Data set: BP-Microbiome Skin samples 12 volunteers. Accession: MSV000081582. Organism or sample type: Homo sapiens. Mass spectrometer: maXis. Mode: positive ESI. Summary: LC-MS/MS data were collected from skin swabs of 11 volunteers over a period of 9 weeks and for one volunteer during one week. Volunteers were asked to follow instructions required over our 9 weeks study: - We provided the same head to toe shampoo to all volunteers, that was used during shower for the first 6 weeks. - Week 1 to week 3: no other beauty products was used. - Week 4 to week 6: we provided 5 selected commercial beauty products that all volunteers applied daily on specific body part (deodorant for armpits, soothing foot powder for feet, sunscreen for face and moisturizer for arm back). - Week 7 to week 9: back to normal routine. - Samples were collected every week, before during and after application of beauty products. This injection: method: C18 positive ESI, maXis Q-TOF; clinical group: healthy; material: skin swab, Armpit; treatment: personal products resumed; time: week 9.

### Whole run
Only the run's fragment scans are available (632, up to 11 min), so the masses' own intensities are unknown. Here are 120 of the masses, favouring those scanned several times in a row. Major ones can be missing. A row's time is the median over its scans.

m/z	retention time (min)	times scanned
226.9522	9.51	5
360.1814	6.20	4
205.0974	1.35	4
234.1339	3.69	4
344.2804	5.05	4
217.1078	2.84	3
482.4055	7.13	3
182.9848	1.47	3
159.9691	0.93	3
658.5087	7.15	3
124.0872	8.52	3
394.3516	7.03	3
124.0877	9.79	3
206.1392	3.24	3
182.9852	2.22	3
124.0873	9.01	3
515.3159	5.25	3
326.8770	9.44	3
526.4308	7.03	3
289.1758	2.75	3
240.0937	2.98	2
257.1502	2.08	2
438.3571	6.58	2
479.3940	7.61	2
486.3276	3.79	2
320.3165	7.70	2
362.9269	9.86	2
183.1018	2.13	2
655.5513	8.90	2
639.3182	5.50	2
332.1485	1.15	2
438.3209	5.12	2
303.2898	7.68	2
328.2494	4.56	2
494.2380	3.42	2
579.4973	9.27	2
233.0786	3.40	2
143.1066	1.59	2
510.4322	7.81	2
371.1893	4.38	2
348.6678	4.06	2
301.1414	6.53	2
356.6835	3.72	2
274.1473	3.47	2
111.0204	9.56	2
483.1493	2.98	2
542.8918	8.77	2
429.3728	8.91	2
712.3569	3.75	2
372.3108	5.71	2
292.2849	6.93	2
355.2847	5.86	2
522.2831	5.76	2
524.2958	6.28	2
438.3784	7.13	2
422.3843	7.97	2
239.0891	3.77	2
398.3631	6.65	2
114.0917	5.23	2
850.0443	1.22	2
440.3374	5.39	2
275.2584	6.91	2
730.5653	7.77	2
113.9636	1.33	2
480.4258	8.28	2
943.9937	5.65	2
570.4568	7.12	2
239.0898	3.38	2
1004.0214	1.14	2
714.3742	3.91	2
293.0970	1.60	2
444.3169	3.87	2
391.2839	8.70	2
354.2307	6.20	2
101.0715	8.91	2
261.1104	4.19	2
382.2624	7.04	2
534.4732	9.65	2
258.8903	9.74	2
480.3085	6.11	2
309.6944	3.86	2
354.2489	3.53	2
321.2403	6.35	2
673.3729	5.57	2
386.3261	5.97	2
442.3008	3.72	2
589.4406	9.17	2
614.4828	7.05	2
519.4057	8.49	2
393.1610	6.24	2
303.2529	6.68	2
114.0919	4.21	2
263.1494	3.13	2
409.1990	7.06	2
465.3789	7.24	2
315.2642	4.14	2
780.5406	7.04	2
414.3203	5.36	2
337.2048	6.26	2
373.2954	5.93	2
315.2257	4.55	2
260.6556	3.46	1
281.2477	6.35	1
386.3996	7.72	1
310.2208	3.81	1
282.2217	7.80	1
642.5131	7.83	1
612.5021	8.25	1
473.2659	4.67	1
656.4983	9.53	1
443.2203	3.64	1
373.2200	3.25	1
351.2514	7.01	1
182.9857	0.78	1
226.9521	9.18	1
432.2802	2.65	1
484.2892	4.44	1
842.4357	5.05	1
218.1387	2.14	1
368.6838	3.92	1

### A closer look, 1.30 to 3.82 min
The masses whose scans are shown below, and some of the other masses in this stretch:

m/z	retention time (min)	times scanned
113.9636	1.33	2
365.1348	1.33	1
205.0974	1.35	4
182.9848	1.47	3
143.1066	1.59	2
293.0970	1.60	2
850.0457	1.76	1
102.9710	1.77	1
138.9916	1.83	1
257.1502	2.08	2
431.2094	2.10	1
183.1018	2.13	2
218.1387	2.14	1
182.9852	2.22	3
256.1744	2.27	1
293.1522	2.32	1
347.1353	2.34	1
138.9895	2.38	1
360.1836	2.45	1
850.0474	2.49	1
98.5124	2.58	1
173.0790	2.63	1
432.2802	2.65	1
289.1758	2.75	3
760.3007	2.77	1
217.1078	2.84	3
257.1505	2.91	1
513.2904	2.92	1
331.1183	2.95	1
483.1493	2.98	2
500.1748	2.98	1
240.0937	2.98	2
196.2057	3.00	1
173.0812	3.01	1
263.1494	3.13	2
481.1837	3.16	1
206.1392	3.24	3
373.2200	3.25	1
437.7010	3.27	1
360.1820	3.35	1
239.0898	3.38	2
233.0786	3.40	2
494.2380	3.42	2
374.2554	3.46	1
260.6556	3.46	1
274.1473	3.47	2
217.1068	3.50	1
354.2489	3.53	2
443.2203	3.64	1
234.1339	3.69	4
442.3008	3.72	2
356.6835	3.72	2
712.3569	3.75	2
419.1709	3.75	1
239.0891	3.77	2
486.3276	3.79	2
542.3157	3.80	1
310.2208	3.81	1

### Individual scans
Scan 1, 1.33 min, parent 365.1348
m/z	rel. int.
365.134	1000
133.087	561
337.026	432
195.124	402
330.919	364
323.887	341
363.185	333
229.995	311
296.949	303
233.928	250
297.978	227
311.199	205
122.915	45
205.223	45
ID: Tentative composition C20H22NaO5+. This ion alone may not settle the call. Some main peaks are unassigned, so the spectrum may be mixed.

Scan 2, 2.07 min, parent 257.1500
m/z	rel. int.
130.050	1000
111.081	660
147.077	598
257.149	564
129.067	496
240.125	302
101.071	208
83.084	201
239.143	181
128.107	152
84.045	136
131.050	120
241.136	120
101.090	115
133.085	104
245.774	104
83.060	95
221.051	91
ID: C12H21N2O4+; most likely C12H20N2O4 as [M+H]+. No structure assigned. Likely class: Carboxylic acids and derivatives.
Peak formulas, by exact mass:
- 257.149 C12H21N2O4+ (precursor)
- 240.125 C12H18NO4+ (loss of NH3)
- 147.077 C5H11N2O3+
- 133.085 C6H13O3+
- 131.050 C9H7O+
- 130.050 C5H8NO3+
- 128.107 C7H14NO+
- 111.081 C7H11O+
- 101.071 C4H9N2O+
- 84.045 C4H6NO+
- 83.060 C4H7N2+

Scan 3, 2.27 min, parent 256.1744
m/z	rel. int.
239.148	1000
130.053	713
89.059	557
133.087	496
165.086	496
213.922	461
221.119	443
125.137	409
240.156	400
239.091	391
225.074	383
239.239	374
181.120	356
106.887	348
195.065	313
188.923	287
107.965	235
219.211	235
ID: Precursor loses NH3 to 239.148.

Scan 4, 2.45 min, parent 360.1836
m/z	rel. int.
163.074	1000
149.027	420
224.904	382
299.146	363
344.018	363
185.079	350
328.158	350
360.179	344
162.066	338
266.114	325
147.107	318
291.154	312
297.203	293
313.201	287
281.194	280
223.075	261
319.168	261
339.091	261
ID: Tentative composition C20H26NO5+. A better scan would help confirm this. Some main peaks are unassigned, so the spectrum may be mixed.

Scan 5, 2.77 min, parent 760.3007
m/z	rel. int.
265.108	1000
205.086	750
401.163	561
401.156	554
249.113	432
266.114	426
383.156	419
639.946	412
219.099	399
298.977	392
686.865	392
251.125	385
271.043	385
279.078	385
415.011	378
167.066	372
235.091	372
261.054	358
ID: Ion formula C34H50NO18+; adduct and structure open.
Peak formulas, by exact mass:
- 383.156 C15H27O11+
- 279.078 C21H11O+
- 271.043 C11H11O8+
- 265.108 C14H17O5+
- 261.054 C17H9O3+
- 251.125 C14H19O4+
- 249.113 C14H17O4+
- 205.086 C12H13O3+

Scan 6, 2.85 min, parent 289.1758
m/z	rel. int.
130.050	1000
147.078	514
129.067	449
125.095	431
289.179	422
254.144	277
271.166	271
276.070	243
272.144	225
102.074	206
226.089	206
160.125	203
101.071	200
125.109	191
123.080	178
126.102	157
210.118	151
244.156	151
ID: C13H25N2O5+; most likely C13H24N2O5 as [M+H]+. No structure assigned.
Structure candidates for C13H24N2O5 [M+H]+, most likely first:
- 5-amino-2-(3-hydroxyoctanoylamino)-5-oxopentanoic acid, CCCCCC(O)CC(=O)NC(CCC(N)=O)C(=O)O (in silico) (11%)
- CCCCC(C)(O)CC(=O)NC(CCC(N)=O)C(=O)O (8%)
- other (81%)
Peak formulas, by exact mass:
- 271.166 C13H23N2O4+ (loss of H2O)
- 244.156 C12H22NO4+ (loss of CH3NO)
- 130.050 C5H8NO3+
- 129.067 C5H9N2O2+
- 125.095 C8H13O+
- 123.080 C8H11O+
- 101.071 C4H9N2O+

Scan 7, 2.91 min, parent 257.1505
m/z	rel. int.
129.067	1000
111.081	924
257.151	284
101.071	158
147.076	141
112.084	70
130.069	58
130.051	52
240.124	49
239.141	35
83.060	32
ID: Ion formula C12H21N2O4+; adduct and structure open.
Peak formulas, by exact mass:
- 257.151 C12H21N2O4+ (precursor)
- 240.124 C12H18NO4+ (loss of NH3)
- 147.076 C5H11N2O3+
- 129.067 C5H9N2O2+
- 111.081 C7H11O+
- 101.071 C4H9N2O+

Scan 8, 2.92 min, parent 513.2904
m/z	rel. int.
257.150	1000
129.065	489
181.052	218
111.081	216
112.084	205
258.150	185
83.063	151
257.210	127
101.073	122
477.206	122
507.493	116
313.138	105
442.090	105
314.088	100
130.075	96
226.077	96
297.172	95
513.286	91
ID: C24H41N4O8+; most likely C12H20N2O4 as [2M+H]+. No structure assigned. This ion alone may not settle the call.
Peak formulas, by exact mass:
- 513.286 C24H41N4O8+ (precursor)
- 314.088 C13H16NO8+
- 297.172 C16H25O5+
- 258.150 C16H20NO2+
- 257.210 C15H29O3+
- 257.150 C12H21N2O4+
- 129.065 C5H9N2O2+
- 111.081 C7H11O+

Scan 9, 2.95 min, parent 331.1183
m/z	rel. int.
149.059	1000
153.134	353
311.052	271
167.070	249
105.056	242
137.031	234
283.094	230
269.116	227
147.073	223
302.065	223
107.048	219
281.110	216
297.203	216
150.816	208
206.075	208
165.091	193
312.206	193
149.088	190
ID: Tentative composition C18H19O6+. Some main peaks are unassigned, so the spectrum may be mixed.

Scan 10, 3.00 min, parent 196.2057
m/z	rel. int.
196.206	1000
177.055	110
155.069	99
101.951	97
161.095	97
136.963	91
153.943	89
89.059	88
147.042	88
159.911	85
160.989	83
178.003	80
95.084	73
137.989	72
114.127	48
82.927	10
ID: Low-mass fragments fit 114.127 C7H16N+.

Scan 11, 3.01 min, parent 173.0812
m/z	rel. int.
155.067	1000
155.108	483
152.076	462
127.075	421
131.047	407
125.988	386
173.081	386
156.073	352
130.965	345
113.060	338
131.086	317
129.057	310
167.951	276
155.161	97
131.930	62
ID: Tentative composition C8H13O4+. Some main peaks are unassigned, so the spectrum may be mixed.

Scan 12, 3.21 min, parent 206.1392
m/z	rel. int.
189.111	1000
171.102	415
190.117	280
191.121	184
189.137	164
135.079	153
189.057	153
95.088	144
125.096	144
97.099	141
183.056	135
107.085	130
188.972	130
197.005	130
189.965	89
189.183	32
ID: Ion formula C9H20NO4+; adduct and structure open.
Structure candidates for C9H16O4 [M+NH4]+, most likely first:
- Azelaic acid, O=C(O)CCCCCCCC(=O)O (43%)
- other (57%)
Peak formulas, by exact mass:
- 189.111 C9H17O4+ (loss of NH3)
- 171.102 C9H15O3+ (loss of H2O + NH3)
- 125.096 C8H13O+
- 107.085 C8H11+

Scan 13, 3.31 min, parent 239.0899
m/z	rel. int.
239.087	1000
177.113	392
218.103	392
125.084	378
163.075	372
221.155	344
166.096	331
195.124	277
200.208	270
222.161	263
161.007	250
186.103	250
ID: Tentative composition C10H16NaO5+. This ion alone may not settle the call. Some main peaks are unassigned, so the spectrum may be mixed.

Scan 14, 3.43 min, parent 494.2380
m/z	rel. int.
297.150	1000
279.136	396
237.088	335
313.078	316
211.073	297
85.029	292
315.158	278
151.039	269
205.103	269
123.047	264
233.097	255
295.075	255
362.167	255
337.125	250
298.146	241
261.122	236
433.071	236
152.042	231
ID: Ion formula C25H36NO9+; adduct and structure open. A better scan would help confirm this.

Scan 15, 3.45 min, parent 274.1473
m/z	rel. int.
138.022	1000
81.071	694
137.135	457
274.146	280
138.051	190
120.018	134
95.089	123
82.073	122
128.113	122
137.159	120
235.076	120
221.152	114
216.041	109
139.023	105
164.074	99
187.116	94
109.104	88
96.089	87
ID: Ion formula C13H24NO3S+; adduct and structure open. A better scan would help confirm this.

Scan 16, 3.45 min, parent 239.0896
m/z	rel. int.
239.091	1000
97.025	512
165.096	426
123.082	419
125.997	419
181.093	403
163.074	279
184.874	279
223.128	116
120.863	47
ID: Tentative composition C10H16NaO5+. This ion alone may not settle the call. Some main peaks are unassigned, so the spectrum may be mixed.

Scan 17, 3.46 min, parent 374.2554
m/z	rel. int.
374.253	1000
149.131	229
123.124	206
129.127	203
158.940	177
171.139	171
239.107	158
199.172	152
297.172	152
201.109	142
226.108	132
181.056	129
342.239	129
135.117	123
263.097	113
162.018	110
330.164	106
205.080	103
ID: Low-mass fragments fit 171.139 C10H19O2+, 135.117 C10H15+.

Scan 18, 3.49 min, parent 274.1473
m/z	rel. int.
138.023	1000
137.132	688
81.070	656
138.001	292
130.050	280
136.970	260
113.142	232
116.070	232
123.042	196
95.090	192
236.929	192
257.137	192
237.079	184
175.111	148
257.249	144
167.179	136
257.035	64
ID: C13H24NO3S+; most likely C13H23NO3S as [M+H]+. No structure assigned. A better scan would help confirm this.
Peak formulas, by exact mass:
- 175.111 C12H15O+
- 167.179 C12H23+
- 138.001 C6H4NOS+
- 137.132 C10H17+
- 130.050 C5H8NO3+
- 123.042 C7H7O2+
- 116.070 C5H10NO2+
- 81.070 C6H9+

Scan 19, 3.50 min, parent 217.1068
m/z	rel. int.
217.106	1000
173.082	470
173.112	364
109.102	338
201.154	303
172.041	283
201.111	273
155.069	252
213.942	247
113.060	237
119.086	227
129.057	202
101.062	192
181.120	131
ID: Tentative composition C10H17O5+. This ion alone may not settle the call.

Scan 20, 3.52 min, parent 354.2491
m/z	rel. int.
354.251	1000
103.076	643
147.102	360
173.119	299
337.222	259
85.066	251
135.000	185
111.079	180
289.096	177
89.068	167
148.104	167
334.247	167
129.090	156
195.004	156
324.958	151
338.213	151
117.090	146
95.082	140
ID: Tentative formulas, best first: C16H36NO7+ 0.53. If right, neutral C16H32O7, [M+NH4]+. Under C16H36NO7+: peaks explained: 337.222 C16H33O7+, 173.119 C9H17O3+, 147.102 C7H15O3+, 129.090 C7H13O2+, 117.090 C6H13O2+, 111.079 C7H11O+, 103.076 C5H11O2+, 85.066 C5H9O+. Precursor loses NH3 to 337.222.

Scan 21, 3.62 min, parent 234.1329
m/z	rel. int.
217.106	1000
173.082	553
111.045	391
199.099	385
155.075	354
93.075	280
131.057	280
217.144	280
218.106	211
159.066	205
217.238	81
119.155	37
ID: Ion formula C10H20NO5+; adduct and structure open.
Peak formulas, by exact mass:
- 217.106 C10H17O5+ (loss of NH3)
- 173.082 C8H13O4+ (loss of C2H7NO)
- 159.066 C7H11O4+ (loss of C3H9NO)
- 111.045 C6H7O2+

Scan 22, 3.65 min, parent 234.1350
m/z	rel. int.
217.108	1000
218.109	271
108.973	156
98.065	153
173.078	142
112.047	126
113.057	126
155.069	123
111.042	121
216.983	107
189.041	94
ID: Ion formula C10H20NO5+; adduct and structure open. A better scan would help confirm this.

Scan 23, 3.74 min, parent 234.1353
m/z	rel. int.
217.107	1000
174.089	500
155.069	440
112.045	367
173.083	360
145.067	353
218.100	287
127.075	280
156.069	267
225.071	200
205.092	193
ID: [M+NH4]+ of C10H16O5; a weak lead is Lactone G (AA-DEG), O=C1CCCCC(=O)OCCOCCO1 or something close to it. A better scan would help confirm this.
Structure candidates for C10H16O5 [M+NH4]+, most likely first:
- Lactone G (AA-DEG), O=C1CCCCC(=O)OCCOCCO1 (34%)
- other (66%)
Peak formulas, by exact mass:
- 217.107 C10H17O5+ (loss of NH3)
- 155.069 C8H11O3+
- 127.075 C7H11O2+

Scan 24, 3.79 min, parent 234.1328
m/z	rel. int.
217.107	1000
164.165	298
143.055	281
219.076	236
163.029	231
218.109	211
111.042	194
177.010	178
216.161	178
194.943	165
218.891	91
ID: Ion formula C10H20NO5+; adduct and structure open. A better scan would help confirm this. Some main peaks are unassigned, so the spectrum may be mixed.

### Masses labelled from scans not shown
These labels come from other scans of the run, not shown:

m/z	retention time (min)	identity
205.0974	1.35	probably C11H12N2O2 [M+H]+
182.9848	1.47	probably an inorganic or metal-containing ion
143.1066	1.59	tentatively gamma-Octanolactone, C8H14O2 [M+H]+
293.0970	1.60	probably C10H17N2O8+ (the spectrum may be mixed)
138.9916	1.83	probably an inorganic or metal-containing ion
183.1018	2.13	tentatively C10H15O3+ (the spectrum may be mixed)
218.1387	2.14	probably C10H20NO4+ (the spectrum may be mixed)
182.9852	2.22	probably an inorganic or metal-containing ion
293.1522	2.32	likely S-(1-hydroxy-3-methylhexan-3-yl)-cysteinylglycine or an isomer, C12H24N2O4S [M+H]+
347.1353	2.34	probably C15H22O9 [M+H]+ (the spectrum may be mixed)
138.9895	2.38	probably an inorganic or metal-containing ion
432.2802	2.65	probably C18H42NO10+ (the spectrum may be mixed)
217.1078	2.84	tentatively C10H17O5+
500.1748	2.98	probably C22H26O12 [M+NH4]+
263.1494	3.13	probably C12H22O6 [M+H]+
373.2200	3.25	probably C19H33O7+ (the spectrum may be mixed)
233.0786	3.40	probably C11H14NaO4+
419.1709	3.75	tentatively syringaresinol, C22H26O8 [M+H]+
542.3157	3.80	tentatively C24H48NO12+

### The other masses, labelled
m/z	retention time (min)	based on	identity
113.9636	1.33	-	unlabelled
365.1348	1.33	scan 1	tentatively C20H22NaO5+ (the spectrum may be mixed)
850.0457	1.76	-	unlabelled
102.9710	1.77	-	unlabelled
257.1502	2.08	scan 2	probably C12H20N2O4 [M+H]+
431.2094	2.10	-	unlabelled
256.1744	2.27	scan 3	unlabelled
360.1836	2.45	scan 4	tentatively C20H26NO5+ (the spectrum may be mixed)
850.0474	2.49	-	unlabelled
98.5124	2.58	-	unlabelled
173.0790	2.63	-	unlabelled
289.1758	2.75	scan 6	probably C13H24N2O5 [M+H]+
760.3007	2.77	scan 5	C34H50NO18+
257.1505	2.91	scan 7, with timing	probably [M+H]+ of the molecule that gives 513.2904 (C12H20N2O4)
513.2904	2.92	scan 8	probably C12H20N2O4 [2M+H]+
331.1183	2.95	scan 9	tentatively C18H19O6+ (the spectrum may be mixed)
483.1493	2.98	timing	probably [M+H]+ of the molecule that gives 500.1748 (C22H26O12)
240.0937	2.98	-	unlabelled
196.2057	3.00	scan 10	unlabelled
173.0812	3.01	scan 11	tentatively C8H13O4+ (the spectrum may be mixed)
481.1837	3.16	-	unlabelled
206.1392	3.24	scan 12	C9H20NO4+
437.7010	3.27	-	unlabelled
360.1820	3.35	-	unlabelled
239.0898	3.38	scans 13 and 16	tentatively C10H16NaO5+ (the spectrum may be mixed)
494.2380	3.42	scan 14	probably C25H36NO9+
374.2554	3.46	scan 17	unlabelled
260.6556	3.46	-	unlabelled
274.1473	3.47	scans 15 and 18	probably C13H23NO3S [M+H]+
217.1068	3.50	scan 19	tentatively C10H17O5+
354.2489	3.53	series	likely an ethoxylated polymer, in a series with steps of C2H4O
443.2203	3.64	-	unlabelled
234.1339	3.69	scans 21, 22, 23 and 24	tentatively Lactone G (AA-DEG) or an isomer, C10H16O5 [M+NH4]+, usually a lab contaminant
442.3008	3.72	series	likely an ethoxylated polymer, in a series with steps of C2H4O
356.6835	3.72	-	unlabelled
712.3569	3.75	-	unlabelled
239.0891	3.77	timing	probably [M+Na]+ of the molecule that gives 234.1339 (tentatively Lactone G (AA-DEG) or an isomer), usually a lab contaminant
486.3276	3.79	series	likely an ethoxylated polymer, in a series with steps of C2H4O
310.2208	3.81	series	likely an ethoxylated polymer, in a series with steps of C2H4O

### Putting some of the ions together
- At 2.92 min, 2 masses probably come from one molecule, C12H20N2O4: 513.2904 [2M+H]+ and 257.1505 [M+H]+.
- At 2.98 min, 2 masses probably come from one molecule, C22H26O12: 500.1748 [M+NH4]+ and 483.1493 [M+H]+.
- At 3.69 min, 2 masses probably come from one molecule, tentatively Lactone G (AA-DEG) or an isomer (C10H16O5), usually a lab contaminant: 234.1339 [M+NH4]+ and 239.0891 [M+Na]+.